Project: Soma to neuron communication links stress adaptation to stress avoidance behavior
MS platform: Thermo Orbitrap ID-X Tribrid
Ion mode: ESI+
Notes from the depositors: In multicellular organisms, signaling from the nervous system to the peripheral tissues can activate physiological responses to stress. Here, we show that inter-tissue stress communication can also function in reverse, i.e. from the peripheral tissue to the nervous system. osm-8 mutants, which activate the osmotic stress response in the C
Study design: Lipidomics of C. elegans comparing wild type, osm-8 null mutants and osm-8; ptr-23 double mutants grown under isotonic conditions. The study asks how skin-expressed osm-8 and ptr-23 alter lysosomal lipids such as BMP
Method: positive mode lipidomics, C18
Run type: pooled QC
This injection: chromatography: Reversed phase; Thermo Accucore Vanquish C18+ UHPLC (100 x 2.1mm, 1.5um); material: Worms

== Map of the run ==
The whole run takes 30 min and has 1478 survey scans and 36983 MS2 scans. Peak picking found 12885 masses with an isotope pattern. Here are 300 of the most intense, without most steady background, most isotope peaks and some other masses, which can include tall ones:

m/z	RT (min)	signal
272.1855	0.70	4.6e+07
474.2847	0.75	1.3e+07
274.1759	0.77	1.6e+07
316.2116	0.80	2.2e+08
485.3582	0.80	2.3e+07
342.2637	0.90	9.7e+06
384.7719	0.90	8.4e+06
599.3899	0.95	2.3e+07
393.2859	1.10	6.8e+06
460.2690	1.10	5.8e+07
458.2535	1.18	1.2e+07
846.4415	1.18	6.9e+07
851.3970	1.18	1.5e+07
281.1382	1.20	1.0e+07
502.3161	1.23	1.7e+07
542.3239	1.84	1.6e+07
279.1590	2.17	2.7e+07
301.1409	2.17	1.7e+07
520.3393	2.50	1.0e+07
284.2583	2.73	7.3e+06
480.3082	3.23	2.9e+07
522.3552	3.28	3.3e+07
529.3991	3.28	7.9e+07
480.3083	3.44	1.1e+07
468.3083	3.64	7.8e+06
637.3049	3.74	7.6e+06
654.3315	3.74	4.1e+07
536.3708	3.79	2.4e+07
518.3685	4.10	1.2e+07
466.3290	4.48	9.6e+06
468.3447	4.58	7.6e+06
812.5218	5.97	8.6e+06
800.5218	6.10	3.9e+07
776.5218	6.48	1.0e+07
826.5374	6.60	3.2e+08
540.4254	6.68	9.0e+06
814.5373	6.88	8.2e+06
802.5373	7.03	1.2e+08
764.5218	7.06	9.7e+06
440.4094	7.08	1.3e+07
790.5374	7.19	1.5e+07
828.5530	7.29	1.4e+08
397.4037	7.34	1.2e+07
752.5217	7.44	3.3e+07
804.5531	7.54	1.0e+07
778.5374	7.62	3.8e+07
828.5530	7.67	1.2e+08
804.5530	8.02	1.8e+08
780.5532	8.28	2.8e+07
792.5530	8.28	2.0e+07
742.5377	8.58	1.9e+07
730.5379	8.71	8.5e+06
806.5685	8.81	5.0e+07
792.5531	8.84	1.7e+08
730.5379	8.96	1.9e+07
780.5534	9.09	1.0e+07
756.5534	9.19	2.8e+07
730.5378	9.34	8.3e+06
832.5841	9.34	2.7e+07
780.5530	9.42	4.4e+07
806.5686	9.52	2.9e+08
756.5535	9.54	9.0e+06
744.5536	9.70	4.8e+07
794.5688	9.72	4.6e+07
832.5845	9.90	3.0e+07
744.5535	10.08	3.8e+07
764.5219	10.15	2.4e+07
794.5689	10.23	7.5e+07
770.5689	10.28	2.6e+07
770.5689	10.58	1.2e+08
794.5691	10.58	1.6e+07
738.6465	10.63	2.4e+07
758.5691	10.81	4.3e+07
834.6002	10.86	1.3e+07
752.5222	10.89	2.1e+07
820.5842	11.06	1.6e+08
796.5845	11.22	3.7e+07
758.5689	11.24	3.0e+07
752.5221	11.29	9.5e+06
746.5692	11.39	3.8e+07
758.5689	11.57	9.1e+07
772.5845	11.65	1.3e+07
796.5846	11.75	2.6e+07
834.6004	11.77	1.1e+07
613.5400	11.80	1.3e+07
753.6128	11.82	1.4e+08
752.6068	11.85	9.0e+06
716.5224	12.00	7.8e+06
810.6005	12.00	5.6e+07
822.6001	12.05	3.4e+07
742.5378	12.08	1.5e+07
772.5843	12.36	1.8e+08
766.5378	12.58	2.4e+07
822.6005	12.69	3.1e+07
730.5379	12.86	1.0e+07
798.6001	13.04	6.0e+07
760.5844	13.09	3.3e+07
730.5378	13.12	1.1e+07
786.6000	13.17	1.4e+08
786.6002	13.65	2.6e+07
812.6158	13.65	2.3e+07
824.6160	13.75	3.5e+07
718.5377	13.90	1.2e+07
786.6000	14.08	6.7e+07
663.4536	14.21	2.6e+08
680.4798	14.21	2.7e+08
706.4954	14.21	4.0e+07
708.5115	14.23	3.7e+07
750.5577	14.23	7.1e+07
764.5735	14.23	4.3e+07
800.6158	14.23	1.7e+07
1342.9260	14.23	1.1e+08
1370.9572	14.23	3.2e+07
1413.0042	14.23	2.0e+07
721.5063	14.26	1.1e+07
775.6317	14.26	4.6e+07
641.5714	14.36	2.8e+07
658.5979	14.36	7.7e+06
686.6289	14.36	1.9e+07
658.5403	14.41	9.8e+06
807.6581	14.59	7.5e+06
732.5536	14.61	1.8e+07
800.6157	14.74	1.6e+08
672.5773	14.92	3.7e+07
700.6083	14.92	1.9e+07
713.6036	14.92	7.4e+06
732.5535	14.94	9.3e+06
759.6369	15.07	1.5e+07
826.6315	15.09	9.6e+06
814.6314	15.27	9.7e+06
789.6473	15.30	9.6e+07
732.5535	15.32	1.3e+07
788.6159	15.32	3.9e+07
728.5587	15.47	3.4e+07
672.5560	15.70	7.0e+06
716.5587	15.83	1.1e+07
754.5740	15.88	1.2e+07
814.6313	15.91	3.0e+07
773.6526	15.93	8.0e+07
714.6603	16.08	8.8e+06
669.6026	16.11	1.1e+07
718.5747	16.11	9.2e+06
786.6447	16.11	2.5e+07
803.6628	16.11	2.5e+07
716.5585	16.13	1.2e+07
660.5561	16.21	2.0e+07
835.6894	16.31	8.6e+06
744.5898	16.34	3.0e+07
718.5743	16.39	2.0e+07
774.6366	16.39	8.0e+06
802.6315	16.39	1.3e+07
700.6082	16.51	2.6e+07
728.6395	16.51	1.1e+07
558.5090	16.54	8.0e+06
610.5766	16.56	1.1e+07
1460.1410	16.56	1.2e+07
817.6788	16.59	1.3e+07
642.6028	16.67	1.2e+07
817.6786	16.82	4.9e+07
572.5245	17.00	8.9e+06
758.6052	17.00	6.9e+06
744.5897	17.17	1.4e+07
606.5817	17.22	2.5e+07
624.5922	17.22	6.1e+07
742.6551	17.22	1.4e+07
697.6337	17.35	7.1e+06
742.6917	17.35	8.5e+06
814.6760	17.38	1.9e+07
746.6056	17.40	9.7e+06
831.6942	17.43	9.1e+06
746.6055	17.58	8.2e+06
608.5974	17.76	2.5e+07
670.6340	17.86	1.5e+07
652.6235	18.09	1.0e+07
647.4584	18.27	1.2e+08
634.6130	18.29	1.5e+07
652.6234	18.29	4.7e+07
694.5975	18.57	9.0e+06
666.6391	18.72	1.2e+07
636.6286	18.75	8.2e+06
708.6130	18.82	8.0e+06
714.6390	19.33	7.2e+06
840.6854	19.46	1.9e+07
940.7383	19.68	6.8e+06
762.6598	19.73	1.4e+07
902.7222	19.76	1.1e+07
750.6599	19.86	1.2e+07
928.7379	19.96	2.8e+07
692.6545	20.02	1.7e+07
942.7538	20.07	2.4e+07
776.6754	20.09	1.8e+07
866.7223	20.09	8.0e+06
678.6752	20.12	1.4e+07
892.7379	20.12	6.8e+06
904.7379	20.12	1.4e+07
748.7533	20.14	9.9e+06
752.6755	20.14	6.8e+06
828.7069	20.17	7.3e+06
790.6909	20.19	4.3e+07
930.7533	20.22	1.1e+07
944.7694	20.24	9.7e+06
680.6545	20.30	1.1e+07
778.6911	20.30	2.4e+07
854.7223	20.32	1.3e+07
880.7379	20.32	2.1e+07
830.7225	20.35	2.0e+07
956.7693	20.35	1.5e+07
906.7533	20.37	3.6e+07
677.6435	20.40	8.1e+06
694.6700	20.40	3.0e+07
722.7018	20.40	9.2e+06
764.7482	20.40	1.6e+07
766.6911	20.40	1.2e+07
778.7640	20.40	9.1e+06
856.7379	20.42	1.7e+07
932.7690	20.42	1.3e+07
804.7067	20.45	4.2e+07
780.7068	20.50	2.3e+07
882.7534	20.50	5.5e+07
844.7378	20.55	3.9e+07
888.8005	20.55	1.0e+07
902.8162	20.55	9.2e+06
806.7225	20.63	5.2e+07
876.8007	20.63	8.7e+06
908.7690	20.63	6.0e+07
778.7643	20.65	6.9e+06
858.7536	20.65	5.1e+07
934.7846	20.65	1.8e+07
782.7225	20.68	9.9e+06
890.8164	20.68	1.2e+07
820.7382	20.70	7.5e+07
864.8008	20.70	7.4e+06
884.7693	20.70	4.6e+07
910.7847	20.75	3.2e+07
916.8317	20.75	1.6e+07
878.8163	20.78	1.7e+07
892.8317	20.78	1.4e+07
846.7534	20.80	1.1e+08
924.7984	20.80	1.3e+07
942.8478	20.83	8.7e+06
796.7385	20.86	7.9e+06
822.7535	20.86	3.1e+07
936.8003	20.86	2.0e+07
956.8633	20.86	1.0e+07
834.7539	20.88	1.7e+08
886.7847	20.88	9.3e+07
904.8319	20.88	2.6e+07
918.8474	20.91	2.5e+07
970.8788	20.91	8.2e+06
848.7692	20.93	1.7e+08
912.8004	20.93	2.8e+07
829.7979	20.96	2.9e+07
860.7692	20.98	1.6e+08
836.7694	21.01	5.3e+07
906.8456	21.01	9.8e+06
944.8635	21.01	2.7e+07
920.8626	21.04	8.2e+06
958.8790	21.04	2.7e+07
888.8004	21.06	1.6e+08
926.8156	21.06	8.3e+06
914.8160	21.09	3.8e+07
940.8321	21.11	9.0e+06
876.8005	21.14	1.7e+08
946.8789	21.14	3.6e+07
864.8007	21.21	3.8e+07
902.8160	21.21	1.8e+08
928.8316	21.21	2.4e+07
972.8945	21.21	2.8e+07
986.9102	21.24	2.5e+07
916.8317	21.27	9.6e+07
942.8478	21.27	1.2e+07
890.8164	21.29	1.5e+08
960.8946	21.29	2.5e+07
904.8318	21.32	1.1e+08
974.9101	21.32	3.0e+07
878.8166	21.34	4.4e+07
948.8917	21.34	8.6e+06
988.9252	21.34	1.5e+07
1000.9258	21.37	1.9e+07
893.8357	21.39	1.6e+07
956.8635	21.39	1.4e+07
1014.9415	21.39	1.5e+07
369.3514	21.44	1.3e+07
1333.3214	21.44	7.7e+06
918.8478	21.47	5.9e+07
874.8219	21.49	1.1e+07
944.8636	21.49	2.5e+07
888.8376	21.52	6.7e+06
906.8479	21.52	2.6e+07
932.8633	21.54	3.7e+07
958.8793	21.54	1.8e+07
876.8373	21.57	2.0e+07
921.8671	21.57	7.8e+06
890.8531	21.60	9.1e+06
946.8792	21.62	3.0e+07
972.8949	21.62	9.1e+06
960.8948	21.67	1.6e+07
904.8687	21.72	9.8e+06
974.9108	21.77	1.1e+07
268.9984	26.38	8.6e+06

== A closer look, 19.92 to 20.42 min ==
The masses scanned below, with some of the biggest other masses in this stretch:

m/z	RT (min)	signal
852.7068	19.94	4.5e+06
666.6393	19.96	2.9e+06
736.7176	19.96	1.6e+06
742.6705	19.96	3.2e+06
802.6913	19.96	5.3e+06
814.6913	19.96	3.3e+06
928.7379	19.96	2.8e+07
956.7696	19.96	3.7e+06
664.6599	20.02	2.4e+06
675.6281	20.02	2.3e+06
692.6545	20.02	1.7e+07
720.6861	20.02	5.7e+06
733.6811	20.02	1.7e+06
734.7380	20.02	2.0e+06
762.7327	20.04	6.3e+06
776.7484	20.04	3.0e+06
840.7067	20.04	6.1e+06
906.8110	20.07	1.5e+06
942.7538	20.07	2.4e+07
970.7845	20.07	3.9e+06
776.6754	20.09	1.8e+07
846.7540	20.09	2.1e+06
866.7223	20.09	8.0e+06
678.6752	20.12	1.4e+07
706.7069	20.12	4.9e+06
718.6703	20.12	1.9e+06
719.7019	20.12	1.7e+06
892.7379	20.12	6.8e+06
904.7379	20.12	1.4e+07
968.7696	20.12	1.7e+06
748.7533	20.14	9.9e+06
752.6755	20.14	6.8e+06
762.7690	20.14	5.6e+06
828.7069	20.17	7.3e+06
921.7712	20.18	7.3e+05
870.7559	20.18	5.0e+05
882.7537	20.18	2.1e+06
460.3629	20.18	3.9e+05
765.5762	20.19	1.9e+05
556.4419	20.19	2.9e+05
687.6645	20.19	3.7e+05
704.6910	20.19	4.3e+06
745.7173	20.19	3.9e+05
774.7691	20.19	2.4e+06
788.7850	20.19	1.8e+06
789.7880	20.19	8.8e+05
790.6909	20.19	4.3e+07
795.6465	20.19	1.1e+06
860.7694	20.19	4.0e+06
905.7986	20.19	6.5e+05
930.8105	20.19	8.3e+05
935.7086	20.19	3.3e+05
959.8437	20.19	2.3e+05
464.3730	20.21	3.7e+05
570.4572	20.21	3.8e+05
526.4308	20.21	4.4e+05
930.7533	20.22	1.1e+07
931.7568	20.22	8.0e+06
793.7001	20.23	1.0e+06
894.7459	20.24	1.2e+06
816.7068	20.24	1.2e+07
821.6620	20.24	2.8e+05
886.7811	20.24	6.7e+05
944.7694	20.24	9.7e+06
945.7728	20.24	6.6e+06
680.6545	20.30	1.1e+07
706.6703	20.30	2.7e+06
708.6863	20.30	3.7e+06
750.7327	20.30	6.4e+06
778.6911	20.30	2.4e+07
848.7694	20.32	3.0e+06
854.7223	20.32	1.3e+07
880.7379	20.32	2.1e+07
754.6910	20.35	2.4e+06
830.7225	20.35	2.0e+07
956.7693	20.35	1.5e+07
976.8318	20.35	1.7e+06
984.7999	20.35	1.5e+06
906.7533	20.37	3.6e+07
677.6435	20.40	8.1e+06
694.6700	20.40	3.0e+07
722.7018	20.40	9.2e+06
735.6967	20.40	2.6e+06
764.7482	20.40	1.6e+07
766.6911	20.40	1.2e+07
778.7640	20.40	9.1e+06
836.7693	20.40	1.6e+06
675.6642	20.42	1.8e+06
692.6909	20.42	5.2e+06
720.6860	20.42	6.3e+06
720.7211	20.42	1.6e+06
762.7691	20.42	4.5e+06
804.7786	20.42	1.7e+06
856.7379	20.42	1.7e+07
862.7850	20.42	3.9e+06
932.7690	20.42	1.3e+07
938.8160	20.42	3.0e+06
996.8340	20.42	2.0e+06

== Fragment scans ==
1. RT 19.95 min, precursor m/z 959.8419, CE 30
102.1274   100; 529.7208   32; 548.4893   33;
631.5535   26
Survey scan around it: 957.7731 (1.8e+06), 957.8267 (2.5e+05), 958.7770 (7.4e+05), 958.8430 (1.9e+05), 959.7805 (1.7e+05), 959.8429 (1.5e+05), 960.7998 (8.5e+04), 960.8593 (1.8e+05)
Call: Ion formula probably C59H111N2O7+. Another ion of the same compound would help confirm this. Confidence 0.84. The spectrum may be mixed.
Annotated peaks: 102.1274: C6H16N+ | 548.4893: C34H64N2O3+• | 631.5535: C40H73NO4+•

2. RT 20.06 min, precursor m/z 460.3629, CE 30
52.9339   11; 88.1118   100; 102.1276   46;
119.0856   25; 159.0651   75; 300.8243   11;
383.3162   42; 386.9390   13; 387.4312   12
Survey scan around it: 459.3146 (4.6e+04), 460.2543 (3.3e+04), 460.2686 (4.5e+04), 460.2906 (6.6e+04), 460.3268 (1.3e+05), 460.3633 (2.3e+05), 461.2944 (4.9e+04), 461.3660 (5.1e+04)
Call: Composition C25H50NO6+; not identified further. Confidence 0.96.
Annotated peaks: 119.0856: C9H11+ | 159.0651: C7H11O4+

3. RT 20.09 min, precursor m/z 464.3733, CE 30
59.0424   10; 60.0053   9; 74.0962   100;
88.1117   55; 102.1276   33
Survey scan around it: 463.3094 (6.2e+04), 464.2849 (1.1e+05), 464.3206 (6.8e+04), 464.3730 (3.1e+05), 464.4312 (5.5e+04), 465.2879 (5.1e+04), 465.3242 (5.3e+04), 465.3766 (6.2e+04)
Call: Composition C28H50NO4+; not identified further. Confidence 0.98.
Annotated peaks: 74.0962: C4H12N+ | 88.1117: C5H14N+ | 102.1276: C6H16N+

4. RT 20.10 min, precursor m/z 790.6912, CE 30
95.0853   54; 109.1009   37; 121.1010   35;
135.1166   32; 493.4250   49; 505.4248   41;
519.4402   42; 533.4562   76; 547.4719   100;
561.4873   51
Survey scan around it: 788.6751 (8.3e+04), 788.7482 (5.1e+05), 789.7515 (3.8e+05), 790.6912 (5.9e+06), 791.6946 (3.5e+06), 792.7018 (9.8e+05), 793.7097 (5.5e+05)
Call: triacylglycerol; TG 46:3; C49H88O6; [M+NH4]+.
Annotated peaks: 95.0853: C7H11+ | 109.1009: C8H13+ | 121.1010: C9H13+ | 135.1166: C10H15+ | 493.4250: C31H57O4+ | 505.4248: C32H57O4+ | 519.4402: C33H59O4+ | 533.4562: C34H61O4+ | 547.4719: C35H63O4+ | 561.4873: C36H65O4+

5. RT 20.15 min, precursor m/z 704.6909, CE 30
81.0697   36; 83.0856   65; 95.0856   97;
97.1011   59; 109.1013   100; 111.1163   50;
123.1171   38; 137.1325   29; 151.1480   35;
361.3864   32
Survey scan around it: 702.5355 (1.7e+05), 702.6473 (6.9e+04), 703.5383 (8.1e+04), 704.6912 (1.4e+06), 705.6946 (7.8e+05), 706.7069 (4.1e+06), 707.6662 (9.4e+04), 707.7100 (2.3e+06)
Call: Composition C46H90NO3+; not identified further. Confidence 0.96.
Annotated peaks: 81.0697: C6H9+ | 83.0856: C6H11+ | 95.0856: C7H11+ | 97.1011: C7H13+ | 109.1013: C8H13+ | 111.1163: C8H15+ | 123.1171: C9H15+ | 137.1325: C10H17+ | 151.1480: C11H19+

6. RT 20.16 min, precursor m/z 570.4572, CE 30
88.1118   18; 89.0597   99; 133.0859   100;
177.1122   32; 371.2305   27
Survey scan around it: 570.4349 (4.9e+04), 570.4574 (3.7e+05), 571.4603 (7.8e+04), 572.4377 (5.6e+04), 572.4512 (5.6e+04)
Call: Likely formula C29H60O9 ([M+NH4]+, ion C29H64NO9+). Confidence 0.95.
Ranked candidates for C29H60O9 [M+NH4]+: CCCCCCCCCCCC(C)OCCOCCOCCOCCOCCOCCOCCOCCO (0.26) | CCCCCCCCCCCCCOCCOCCOCCOCCOCCOCCOCCOCCO (0.14) | CCCCCCCCCCC(CC)OCCOCCOCCOCCOCCOCCOCCOCCO (in silico) (0.04) | CCCCCCC(CCCCCC)OCCOCCOCCOCCOCCOCCOCCOCCO (in silico) (0.03) | not listed (0.53)
Annotated peaks: 89.0597: C4H9O2+ | 133.0859: C6H13O3+ | 177.1122: C8H17O4+

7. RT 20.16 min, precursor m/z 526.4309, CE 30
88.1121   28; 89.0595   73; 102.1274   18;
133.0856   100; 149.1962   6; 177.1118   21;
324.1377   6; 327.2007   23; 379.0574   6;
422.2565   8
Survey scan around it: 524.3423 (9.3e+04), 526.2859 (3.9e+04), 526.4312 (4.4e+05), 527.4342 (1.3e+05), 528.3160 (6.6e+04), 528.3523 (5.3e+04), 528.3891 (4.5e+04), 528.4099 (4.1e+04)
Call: Composition C27H60NO8+; not identified further. Confidence 0.99.
Annotated peaks: 327.2007: C14H31O8+

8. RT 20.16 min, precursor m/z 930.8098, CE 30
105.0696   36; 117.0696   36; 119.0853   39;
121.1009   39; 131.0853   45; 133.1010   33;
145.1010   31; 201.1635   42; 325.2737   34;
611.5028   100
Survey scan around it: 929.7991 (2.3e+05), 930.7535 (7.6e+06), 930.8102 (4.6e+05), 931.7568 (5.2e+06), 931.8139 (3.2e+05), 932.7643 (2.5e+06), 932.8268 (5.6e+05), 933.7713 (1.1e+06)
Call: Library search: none. Formula: undetermined. Low-mass fragments fit 145.1010 C11H13+, 133.1010 C10H13+, 131.0853 C10H11+, 121.1009 C9H13+, 119.0853 C9H11+, 117.0696 C9H9+, 105.0696 C8H9+. The spectrum may be mixed.

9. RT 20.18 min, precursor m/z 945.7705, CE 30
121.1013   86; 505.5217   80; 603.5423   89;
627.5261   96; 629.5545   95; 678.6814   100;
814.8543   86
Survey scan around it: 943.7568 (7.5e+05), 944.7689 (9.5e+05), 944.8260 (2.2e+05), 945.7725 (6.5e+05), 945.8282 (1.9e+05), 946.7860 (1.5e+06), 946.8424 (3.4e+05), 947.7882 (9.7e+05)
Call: Ion formula probably C61H102NO6+. The selected precursor is its M+1 isotope peak.

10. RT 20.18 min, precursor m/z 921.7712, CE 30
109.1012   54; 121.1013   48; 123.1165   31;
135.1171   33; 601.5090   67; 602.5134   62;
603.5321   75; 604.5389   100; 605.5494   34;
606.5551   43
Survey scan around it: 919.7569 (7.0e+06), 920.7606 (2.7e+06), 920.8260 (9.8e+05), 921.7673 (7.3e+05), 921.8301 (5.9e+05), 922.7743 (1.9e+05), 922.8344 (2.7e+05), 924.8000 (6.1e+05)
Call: Ion formula probably C59H102NO6+. The selected precursor is its M+1 isotope peak. Confidence 0.86.

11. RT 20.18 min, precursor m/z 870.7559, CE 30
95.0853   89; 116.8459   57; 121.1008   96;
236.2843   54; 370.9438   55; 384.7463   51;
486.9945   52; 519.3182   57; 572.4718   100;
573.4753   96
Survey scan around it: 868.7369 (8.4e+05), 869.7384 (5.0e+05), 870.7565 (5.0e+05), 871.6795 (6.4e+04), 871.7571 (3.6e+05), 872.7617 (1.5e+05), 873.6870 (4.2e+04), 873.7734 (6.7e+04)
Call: Ion formula probably C55H100NO6+. This scan alone may not settle the call.

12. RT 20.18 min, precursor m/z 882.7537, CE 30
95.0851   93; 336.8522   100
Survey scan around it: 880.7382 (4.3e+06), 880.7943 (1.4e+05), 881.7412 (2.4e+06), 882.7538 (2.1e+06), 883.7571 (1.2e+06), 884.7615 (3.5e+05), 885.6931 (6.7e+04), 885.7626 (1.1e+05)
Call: Composition C54H101NNaO6+; not identified further. Another ion of the same compound would help confirm this. Much of the strong signal is not assigned to this ion.

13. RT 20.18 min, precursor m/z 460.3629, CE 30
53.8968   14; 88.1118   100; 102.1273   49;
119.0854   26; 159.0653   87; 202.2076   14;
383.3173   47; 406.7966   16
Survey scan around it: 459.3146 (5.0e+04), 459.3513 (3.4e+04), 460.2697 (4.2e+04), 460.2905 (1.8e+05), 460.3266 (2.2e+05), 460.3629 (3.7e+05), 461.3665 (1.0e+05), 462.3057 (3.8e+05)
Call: Composition C25H50NO6+; not identified further. Confidence 0.96.
Annotated peaks: 119.0854: C9H11+ | 159.0653: C7H11O4+

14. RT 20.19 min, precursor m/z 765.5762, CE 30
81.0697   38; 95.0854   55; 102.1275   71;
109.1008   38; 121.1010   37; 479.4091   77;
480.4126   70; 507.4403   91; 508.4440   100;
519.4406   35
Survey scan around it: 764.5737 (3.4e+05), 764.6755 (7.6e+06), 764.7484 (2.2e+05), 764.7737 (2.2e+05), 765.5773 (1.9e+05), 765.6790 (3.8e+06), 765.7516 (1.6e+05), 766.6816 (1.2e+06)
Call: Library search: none. Formula: undetermined. Low-mass fragments fit 121.1010 C9H13+, 109.1008 C8H13+, 102.1275 C6H16N+, 95.0854 C7H11+, 81.0697 C6H9+. The spectrum may be mixed.

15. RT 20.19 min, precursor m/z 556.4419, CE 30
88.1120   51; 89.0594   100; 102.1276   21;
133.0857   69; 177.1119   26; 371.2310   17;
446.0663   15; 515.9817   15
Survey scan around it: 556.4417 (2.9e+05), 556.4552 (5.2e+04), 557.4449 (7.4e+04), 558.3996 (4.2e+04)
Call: Composition C28H62NO9+; not identified further. Confidence 1.00. Likely class: Organooxygen compounds.
Annotated peaks: 89.0594: C4H9O2+ | 133.0857: C6H13O3+ | 177.1119: C8H17O4+

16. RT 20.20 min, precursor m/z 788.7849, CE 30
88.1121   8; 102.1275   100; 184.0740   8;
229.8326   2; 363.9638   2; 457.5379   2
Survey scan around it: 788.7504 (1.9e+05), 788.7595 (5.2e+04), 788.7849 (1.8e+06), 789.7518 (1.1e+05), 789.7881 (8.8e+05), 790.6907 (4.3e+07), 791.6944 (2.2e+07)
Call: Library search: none. Formula: undetermined. Low-mass fragments fit 102.1275 C6H16N+, 88.1121 C5H14N+.

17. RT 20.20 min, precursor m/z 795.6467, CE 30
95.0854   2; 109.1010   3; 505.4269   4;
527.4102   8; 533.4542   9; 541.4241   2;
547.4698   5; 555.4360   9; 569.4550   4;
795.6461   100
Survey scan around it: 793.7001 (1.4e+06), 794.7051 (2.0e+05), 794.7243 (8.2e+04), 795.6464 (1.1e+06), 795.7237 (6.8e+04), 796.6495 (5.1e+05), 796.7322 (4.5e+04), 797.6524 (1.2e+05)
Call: Comes out with scan 4, and together they fit one molecule, C49H88O6, as [M+NH4]+ there and [M+Na]+ here. So this ion is probably C49H88NaO6+.
Annotated peaks: 95.0854: C7H11+ | 109.1010: C8H13+ | 541.4241: C35H57O4+ | 555.4360: C34H60NaO4+ | 569.4550: C37H61O4+ | 795.6461: C49H88NaO6+ precursor

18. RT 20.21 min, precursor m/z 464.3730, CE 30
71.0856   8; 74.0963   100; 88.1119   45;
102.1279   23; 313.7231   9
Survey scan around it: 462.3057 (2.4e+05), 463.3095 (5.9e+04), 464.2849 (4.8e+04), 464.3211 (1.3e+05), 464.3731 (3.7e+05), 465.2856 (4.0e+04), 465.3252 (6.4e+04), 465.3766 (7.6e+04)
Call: Composition C28H50NO4+; not identified further. Confidence 0.98.
Annotated peaks: 71.0856: C5H11+ | 74.0963: C4H12N+ | 88.1119: C5H14N+ | 102.1279: C6H16N+

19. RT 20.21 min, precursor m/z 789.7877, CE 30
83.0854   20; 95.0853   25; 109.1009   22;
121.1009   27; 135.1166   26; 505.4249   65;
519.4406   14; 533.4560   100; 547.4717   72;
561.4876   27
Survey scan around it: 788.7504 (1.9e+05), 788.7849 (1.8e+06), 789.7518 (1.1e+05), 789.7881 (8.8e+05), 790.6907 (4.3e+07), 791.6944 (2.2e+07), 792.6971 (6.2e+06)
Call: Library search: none. Formula: undetermined. Low-mass fragments fit 135.1166 C10H15+, 121.1009 C9H13+, 109.1009 C8H13+, 95.0853 C7H11+, 83.0854 C6H11+.

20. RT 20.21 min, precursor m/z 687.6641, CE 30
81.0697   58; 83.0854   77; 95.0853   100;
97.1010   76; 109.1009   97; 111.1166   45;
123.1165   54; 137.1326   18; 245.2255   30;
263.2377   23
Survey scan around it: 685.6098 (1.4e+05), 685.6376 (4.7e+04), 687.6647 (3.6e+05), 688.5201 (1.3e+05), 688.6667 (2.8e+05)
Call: Likely formula C46H86O3 ([M+H]+, ion C46H87O3+). Confidence 0.75.
Annotated peaks: 81.0697: C6H9+ | 83.0854: C6H11+ | 95.0853: C7H11+ | 97.1010: C7H13+ | 109.1009: C8H13+ | 111.1166: C8H15+ | 123.1165: C9H15+ | 137.1326: C10H17+ | 245.2255: C18H29+

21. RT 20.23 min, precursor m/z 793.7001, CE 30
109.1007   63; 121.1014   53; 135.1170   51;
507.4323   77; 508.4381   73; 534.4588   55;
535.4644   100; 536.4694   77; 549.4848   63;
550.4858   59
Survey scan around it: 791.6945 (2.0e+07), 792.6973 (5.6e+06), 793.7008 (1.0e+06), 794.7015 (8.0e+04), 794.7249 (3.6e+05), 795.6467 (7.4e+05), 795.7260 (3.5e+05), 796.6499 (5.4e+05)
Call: Ion formula probably C48H93N2O6+. Another ion of the same compound would help confirm this.

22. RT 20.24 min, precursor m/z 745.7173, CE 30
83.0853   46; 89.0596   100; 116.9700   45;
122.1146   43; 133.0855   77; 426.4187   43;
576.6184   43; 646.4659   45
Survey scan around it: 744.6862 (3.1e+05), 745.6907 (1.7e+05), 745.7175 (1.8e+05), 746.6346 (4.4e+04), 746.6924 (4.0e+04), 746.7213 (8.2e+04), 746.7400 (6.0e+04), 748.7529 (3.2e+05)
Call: Ion formula probably C48H93N2O3+. Another ion of the same compound would help confirm this. Confidence 0.58.
Annotated peaks: 83.0853: C6H11+

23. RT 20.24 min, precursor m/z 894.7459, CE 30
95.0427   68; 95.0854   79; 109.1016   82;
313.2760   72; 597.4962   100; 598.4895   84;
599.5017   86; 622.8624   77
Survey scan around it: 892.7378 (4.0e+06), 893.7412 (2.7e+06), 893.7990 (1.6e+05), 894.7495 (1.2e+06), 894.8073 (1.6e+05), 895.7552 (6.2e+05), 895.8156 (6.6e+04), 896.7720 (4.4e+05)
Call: Ion formula probably C57H98NO6+. The selected precursor is its M+2 isotope peak. Confidence 0.75.

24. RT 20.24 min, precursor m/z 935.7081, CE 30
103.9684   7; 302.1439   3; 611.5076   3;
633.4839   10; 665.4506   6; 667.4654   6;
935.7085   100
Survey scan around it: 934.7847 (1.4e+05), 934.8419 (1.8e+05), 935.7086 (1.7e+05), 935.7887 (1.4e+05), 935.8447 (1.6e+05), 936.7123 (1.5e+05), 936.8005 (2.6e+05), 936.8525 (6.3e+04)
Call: Ion formula probably C60H96NaO6+. The spectrum may be mixed.

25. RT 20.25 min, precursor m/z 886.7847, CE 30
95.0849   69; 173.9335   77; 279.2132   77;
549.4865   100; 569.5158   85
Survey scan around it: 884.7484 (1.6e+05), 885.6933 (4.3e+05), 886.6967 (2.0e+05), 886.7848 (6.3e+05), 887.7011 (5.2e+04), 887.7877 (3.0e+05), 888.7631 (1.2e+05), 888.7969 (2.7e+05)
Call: Ion formula probably C56H104NO6+. This scan alone may not settle the call. Confidence 0.83.
Annotated peaks: 95.0849: C7H11+ | 549.4865: C35H65O4+ | 569.5158: C38H67NO2+•

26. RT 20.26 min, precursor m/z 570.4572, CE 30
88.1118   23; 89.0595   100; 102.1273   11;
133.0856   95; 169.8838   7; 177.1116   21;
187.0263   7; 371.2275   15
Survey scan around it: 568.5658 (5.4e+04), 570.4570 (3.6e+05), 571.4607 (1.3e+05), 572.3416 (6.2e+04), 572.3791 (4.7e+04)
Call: Composition C29H64NO9+; not identified further. Confidence 0.97. Likely class: Organooxygen compounds.
Annotated peaks: 89.0595: C4H9O2+ | 133.0856: C6H13O3+ | 177.1116: C8H17O4+ | 371.2275: C16H35O9+

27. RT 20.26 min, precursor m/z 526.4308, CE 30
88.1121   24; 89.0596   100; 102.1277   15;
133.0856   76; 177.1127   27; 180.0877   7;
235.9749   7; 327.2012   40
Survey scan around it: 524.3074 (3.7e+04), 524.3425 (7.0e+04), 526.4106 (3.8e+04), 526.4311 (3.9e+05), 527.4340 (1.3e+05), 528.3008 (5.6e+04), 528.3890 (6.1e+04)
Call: Composition C27H60NO8+; not identified further. Confidence 0.99.
Annotated peaks: 327.2012: C14H31O8+

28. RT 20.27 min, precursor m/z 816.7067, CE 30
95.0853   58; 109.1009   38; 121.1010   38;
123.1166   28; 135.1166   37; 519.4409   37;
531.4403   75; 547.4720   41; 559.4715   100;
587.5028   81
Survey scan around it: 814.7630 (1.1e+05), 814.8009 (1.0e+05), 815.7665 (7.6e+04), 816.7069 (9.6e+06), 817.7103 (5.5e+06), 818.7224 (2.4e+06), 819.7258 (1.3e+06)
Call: [M+NH4]+ of TG 48:4, C51H90O6 (rule-based lipid annotation).
Annotated peaks: 95.0853: C7H11+ | 109.1009: C8H13+ | 121.1010: C9H13+ | 123.1166: C9H15+ | 135.1166: C10H15+ | 519.4409: C33H59O4+ | 531.4403: C34H59O4+ | 547.4720: C35H63O4+ | 559.4715: C36H63O4+ | 587.5028: C38H67O4+

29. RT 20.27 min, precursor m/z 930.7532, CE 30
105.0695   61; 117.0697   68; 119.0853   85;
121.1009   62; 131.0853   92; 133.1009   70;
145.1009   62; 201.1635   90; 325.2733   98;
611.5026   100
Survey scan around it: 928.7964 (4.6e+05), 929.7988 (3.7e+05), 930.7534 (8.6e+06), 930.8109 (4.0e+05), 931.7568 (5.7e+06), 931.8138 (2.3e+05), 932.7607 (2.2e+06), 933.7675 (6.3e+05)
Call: Likely formula C60H96O6 ([M+NH4]+, ion C60H100NO6+). Confidence 1.00. Likely class: Glycerolipids.
Annotated peaks: 105.0695: C8H9+ | 117.0697: C9H9+ | 119.0853: C9H11+ | 121.1009: C9H13+ | 131.0853: C10H11+ | 133.1009: C10H13+ | 145.1009: C11H13+ | 201.1635: C15H21+ | 325.2733: C20H37O3+ | 611.5026: C40H67O4+

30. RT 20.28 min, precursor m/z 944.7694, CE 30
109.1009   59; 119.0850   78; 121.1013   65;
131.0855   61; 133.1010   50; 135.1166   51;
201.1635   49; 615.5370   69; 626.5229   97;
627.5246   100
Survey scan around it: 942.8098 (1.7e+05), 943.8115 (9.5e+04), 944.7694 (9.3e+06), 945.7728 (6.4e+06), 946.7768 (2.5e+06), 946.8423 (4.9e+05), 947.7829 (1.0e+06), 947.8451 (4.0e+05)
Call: Composition C61H102NO6+; not identified further. Confidence 0.98.
Annotated peaks: 109.1009: C8H13+ | 119.0850: C9H11+ | 121.1013: C9H13+ | 131.0855: C10H11+ | 133.1010: C10H13+ | 135.1166: C10H15+ | 201.1635: C15H21+ | 615.5370: C43H69NO+•

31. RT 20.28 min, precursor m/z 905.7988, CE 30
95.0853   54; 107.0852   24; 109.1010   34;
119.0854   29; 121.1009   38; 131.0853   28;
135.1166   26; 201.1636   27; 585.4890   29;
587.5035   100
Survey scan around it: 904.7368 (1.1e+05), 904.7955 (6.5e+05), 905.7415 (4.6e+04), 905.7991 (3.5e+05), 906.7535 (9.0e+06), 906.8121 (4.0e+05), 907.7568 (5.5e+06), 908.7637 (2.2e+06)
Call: Ion formula probably C56H106NO7+.

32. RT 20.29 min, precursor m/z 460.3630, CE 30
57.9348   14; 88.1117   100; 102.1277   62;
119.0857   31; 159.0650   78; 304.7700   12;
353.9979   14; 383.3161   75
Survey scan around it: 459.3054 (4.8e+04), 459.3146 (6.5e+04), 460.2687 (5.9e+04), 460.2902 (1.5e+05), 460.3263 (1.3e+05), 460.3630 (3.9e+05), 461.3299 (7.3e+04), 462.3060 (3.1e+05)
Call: Composition C25H50NO6+; not identified further. Confidence 0.96.
Annotated peaks: 119.0857: C9H11+ | 159.0650: C7H11O4+

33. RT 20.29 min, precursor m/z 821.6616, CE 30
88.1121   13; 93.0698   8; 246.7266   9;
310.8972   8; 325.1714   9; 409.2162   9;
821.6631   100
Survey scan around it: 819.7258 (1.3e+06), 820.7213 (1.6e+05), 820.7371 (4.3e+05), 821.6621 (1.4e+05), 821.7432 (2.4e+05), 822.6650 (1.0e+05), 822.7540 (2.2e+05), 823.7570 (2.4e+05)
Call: Comes out with scan 28, and the two masses fit one molecule, C51H90O6, as [M+NH4]+ there and [M+Na]+ here. The ion is then C51H90NaO6+.

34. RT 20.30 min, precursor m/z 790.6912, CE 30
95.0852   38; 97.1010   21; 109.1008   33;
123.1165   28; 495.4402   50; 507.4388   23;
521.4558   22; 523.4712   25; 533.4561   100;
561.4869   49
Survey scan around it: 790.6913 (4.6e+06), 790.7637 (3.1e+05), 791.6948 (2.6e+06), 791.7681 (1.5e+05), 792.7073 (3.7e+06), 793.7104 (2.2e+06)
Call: [M+NH4]+ of TG 46:3, C49H88O6 (rule-based lipid annotation). Only the total of carbons and double bonds is known.
Annotated peaks: 95.0852: C7H11+ | 97.1010: C7H13+ | 109.1008: C8H13+ | 123.1165: C9H15+ | 495.4402: C31H59O4+ | 507.4388: C32H59O4+ | 521.4558: C33H61O4+ | 523.4712: C33H63O4+ | 533.4561: C34H61O4+ | 561.4869: C36H65O4+

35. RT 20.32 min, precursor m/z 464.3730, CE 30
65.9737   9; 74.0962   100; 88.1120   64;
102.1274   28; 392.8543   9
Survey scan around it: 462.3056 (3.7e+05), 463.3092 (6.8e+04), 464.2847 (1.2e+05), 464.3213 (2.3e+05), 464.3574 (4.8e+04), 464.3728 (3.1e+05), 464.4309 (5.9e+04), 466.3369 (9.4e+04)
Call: Composition C28H50NO4+; not identified further. Confidence 0.98.
Annotated peaks: 74.0962: C4H12N+ | 88.1120: C5H14N+ | 102.1274: C6H16N+

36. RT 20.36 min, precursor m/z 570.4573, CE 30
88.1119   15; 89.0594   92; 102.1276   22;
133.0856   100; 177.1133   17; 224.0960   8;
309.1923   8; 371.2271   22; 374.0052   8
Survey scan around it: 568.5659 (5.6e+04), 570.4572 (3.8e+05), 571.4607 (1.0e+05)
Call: Composition C29H64NO9+; not identified further. Confidence 0.97.
Annotated peaks: 89.0594: C4H9O2+ | 133.0856: C6H13O3+ | 371.2271: C16H35O9+

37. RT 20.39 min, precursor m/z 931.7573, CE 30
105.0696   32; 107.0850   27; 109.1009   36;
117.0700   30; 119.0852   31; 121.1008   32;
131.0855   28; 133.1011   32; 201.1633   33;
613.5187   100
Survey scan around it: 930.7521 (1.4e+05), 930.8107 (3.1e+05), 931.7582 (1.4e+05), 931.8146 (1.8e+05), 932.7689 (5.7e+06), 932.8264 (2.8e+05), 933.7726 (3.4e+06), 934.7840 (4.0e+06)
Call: Ion formula probably C60H100NO6+. The spectrum may be mixed.

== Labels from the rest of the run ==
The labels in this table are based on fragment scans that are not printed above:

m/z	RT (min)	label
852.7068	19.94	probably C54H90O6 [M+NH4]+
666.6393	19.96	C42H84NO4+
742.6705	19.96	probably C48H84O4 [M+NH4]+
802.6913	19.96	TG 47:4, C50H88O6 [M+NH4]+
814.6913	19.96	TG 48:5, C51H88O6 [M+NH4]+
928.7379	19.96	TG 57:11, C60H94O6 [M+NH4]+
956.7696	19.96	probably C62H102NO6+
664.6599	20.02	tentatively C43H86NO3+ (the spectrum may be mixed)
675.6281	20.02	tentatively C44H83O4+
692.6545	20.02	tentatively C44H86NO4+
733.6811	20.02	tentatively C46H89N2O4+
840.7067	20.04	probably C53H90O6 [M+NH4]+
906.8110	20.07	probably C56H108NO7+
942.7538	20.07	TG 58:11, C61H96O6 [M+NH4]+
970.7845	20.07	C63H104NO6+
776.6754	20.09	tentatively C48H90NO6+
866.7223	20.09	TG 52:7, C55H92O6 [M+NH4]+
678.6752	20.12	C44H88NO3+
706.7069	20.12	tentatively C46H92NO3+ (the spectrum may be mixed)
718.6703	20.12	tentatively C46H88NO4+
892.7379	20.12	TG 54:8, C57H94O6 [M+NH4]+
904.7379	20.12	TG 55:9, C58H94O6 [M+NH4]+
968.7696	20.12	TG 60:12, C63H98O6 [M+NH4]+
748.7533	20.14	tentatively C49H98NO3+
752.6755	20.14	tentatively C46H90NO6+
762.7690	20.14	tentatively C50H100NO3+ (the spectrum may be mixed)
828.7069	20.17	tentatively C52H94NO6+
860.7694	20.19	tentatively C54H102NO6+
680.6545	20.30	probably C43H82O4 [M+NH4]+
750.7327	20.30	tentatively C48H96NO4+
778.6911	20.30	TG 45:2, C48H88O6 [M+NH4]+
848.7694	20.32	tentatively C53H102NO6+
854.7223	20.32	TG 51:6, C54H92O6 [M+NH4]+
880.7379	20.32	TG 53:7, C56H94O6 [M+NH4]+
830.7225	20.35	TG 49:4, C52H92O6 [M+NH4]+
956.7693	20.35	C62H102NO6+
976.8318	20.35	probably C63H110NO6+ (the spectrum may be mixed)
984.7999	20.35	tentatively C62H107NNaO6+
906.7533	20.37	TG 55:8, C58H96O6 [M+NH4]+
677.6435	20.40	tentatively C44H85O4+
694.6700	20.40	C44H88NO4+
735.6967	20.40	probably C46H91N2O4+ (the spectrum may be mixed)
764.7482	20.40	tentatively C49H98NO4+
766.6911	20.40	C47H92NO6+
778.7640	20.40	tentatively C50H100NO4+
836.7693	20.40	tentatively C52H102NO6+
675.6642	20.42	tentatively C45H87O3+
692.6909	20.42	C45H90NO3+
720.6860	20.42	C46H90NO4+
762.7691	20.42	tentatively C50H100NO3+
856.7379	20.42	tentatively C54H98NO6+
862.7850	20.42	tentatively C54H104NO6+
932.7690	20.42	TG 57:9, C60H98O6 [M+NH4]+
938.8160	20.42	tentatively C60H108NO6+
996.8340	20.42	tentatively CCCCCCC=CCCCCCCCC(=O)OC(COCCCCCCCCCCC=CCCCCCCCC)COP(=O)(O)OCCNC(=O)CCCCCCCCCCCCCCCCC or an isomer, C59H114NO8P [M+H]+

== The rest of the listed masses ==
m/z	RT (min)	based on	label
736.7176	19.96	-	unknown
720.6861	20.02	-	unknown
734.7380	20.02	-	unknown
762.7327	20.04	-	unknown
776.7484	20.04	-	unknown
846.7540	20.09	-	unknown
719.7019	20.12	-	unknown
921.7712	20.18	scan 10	perhaps an isotope peak of C59H102NO6+
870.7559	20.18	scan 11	tentatively C55H100NO6+
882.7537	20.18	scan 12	probably C54H101NNaO6+ (the spectrum may be mixed)
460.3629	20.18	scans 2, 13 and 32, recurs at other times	C25H50NO6+ (perhaps background, or a peak's tail)
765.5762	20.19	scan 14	unknown
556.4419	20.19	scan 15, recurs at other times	C28H62NO9+ (perhaps background, or a peak's tail)
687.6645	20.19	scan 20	probably C46H86O3 [M+H]+
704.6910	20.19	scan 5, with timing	probably [M+NH4]+ of the molecule that gives 687.6645 (C46H86O3)
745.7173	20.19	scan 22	tentatively C48H93N2O3+
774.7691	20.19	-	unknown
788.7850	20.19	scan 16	unknown
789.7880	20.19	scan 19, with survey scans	probably an isotope peak of 788.7850
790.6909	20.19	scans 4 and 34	TG 46:3, C49H88O6 [M+NH4]+
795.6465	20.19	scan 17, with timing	probably [M+Na]+ of the molecule that gives 790.6909 (TG 46:3)
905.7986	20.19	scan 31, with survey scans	probably an isotope peak of 904.7955
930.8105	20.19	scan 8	unknown
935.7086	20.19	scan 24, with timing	probably [M+Na]+ of the molecule that gives 930.7533 (C60H96O6)
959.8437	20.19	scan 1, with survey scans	probably an isotope peak of 958.8420, and not the ion that its scan alone suggests
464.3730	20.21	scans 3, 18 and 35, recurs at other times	C28H50NO4+ (perhaps background, or a peak's tail)
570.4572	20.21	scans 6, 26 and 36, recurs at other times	probably C29H60O9 [M+NH4]+ (perhaps background, or a peak's tail)
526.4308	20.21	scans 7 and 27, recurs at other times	C27H60NO8+ (perhaps background, or a peak's tail)
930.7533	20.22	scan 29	probably C60H96O6 [M+NH4]+
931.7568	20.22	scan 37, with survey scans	probably an isotope peak of 930.7533
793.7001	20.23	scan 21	tentatively C48H93N2O6+
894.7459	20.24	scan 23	perhaps an isotope peak of C57H98NO6+
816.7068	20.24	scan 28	TG 48:4, C51H90O6 [M+NH4]+
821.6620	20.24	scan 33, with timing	probably [M+Na]+ of the molecule that gives 816.7068 (TG 48:4)
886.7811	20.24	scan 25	tentatively C56H104NO6+
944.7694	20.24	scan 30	C61H102NO6+
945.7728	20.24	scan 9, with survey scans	probably an isotope peak of 944.7694
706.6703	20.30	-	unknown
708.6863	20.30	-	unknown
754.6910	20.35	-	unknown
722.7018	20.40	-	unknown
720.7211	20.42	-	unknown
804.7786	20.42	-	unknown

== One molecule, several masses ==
- At 20.19 min, 2 masses probably come from one molecule, TG 46:3 (C49H88O6): 790.6909 [M+NH4]+ and 795.6465 [M+Na]+.
- At 20.19 min, 2 masses probably come from one molecule, C46H86O3: 687.6645 [M+H]+ and 704.6910 [M+NH4]+.
- At 20.22 min, 2 masses probably come from one molecule, C60H96O6: 930.7533 [M+NH4]+ and 935.7086 [M+Na]+.
- At 20.24 min, 2 masses probably come from one molecule, TG 48:4 (C51H90O6): 816.7068 [M+NH4]+ and 821.6620 [M+Na]+.